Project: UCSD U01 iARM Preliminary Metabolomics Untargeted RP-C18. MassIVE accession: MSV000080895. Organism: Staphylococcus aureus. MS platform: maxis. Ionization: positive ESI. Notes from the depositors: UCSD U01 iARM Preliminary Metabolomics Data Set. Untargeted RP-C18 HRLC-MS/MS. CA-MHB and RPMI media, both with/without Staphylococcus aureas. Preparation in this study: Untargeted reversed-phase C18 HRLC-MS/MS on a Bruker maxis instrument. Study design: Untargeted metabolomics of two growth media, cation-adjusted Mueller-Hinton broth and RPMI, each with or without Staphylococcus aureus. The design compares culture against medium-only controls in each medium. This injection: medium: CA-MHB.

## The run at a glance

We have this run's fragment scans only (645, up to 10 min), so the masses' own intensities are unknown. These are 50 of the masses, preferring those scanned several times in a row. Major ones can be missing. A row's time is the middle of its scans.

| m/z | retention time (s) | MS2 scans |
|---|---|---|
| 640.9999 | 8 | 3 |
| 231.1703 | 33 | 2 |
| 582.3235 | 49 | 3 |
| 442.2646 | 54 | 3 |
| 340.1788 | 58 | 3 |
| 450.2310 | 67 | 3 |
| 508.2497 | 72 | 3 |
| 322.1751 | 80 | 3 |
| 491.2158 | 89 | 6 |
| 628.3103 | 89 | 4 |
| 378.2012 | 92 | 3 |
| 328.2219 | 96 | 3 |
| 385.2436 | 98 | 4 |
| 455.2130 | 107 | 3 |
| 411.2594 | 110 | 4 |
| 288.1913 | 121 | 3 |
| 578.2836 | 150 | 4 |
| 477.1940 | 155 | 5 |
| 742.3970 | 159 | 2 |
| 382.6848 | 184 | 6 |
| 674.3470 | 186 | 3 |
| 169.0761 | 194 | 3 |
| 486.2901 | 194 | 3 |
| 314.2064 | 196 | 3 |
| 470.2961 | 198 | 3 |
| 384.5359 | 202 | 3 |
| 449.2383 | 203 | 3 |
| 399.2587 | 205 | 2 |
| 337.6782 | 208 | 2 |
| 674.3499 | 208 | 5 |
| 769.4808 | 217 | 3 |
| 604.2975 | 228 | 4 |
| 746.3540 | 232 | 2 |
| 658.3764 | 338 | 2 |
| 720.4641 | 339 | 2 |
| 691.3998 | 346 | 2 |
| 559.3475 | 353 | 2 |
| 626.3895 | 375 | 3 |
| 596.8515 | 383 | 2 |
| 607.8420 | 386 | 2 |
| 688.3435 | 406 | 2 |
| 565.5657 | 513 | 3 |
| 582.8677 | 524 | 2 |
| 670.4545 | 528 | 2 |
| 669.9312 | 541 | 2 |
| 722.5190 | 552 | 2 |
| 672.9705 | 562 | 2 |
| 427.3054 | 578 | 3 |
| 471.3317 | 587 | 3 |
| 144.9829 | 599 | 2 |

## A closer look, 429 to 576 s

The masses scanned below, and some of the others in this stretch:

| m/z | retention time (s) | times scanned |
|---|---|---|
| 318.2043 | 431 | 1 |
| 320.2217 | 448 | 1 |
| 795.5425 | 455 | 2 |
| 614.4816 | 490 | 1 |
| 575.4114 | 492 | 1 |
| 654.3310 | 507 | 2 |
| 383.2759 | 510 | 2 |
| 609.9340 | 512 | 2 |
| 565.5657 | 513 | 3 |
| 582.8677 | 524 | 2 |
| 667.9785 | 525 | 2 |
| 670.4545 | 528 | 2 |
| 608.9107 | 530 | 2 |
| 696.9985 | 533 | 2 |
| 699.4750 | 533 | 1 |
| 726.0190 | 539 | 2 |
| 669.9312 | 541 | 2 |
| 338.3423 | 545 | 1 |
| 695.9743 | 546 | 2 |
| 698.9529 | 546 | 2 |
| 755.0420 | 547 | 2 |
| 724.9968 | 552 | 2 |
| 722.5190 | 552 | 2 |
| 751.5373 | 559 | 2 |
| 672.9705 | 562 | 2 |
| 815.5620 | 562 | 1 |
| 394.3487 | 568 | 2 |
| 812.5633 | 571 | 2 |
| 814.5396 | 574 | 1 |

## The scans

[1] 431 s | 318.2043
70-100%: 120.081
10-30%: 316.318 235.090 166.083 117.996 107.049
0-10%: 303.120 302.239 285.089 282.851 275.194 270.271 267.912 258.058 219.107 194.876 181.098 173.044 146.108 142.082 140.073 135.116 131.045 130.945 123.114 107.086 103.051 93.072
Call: The ion is C19H28NO3+. (p = 0.92). Class: Carboxylic acids and derivatives.
Peaks:
  140.073 = C7H10NO2+
  135.116 = C10H15+
  120.081 = C8H10N+
  107.086 = C8H11+
  107.049 = C7H7O+

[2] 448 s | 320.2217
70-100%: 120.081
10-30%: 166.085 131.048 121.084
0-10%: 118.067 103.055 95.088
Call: Neutral formula C19H29NO3 ([M+H]+); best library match Phe-C10:0, SMILES CCCCCCCCCC(=O)NC(Cc1ccccc1)C(=O)O. Stereochemistry is not determined.
Peaks:
  166.085 = C9H12NO2+
  131.048 = C9H7O+
  120.081 = C8H10N+ phenylalanine immonium
  103.055 = C8H7+

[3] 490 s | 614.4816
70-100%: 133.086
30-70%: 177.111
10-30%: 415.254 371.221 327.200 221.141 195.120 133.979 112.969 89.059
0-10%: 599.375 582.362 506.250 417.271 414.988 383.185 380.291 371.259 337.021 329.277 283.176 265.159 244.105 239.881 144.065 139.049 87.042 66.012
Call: Tentative composition C31H68NO10+. (p = 0.58).
Structure candidates for C31H64O10 [M+NH4]+, most likely first:
  CCCCCCCCCCCCCOCCOCCOCCOCCOCCOCCOCCOCCOCCO (0.21)
  CC(C)CCCCCCCCCCOCCOCCOCCOCCOCCOCCOCCOCCOCCO (0.04)
  other (0.75)
Peaks:
  415.254 = C18H39O10+
  283.176 = C12H27O7+
  265.159 = C19H21O+
  244.105 = C7H18NO8+
  221.141 = C10H21O5+
  195.120 = C15H15+
  177.111 = C8H17O4+
  133.086 = C6H13O3+
  89.059 = C4H9O2+

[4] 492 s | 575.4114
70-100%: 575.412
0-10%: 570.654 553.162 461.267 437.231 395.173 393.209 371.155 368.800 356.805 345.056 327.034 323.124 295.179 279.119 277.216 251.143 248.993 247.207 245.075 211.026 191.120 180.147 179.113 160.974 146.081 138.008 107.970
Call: The ion is C29H60NaO9+. This ion alone may not settle the call.

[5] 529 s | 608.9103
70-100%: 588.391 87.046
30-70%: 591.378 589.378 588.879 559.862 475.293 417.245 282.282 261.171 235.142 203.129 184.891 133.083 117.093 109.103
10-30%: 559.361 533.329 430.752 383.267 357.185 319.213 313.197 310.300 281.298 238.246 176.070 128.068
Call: By mass alone: 109.103 C8H13+, 87.046 C4H7O2+. Formula: undetermined. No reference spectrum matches.

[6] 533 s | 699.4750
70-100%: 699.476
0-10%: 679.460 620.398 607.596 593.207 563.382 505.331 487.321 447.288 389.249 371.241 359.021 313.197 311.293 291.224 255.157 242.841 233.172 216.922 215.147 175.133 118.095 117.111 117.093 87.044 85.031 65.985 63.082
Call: By mass alone: 117.093 C6H13O2+, 87.044 C4H7O2+. Formula: undetermined. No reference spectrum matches.

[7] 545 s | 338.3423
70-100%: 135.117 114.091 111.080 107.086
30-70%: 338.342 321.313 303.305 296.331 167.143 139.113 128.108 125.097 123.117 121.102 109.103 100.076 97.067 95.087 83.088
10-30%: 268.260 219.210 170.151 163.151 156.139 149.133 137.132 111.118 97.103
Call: [M+H]+ of C22H43NO. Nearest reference: FA 22:1 amide; the fit is partial.
Peaks:
  338.342 = precursor
  321.313 = C22H41O+ (NH3 lost)
  303.305 = C22H39+ (H2O + NH3 lost)
  156.139 = C9H18NO+
  149.133 = C11H17+
  139.113 = C9H15O+
  137.132 = C10H17+
  135.117 = C10H15+
  128.108 = C7H14NO+
  125.097 = C8H13O+
  123.117 = C9H15+
  121.102 = C9H13+
  114.091 = C6H12NO+
  111.118 = C8H15+
  111.080 = C7H11O+
  109.103 = C8H13+
  107.086 = C8H11+
  100.076 = C5H10NO+
  95.087 = C7H11+

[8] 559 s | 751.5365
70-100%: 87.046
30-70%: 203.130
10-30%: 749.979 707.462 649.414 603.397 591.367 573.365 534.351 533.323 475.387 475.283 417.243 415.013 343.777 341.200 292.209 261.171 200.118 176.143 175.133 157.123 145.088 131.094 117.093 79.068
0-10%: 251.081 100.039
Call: By mass alone: 117.093 C6H13O2+, 87.046 C4H7O2+. Formula: undetermined. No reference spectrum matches.

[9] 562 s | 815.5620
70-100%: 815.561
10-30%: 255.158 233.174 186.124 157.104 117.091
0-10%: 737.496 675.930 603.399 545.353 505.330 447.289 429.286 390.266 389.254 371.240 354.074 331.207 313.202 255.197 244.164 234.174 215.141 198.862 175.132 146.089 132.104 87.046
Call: By mass alone: 132.104 C6H14NO2+, 87.046 C4H7O2+. Formula: undetermined. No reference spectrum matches.

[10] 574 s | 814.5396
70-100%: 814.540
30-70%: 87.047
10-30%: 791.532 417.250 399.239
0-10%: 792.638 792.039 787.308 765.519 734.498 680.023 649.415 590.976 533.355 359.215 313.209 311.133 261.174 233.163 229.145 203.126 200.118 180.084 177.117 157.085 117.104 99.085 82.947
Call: By mass alone: 117.104 C5H13N2O+. Formula: undetermined. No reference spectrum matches.

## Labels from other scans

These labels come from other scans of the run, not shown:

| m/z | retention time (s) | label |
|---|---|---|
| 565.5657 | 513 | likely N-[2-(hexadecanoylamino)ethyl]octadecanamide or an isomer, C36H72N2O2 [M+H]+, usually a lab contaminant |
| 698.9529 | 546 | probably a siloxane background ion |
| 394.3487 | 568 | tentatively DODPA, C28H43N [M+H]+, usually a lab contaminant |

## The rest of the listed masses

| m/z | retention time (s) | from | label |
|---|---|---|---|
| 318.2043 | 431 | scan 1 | C19H28NO3+ |
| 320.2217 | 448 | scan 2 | putatively Phe-C10:0, C19H29NO3 [M+H]+ |
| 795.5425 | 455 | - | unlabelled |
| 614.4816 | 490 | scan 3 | tentatively C31H68NO10+ |
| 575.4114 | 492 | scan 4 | probably C29H60NaO9+ |
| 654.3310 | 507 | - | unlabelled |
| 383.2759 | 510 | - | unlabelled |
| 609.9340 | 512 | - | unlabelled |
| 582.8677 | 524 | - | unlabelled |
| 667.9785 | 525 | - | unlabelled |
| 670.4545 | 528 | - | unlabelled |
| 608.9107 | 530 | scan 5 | unlabelled |
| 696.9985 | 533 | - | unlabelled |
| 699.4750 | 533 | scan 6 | unlabelled |
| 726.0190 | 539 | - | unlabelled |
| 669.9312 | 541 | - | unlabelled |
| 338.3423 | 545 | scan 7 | tentatively FA 22:1 amide or an isomer, C22H43NO [M+H]+, usually a lab contaminant |
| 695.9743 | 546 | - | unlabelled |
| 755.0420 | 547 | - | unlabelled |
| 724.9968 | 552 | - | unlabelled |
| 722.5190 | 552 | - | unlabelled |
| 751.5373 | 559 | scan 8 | unlabelled |
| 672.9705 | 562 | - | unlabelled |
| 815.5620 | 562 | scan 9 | unlabelled |
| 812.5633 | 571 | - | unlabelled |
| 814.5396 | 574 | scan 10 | unlabelled |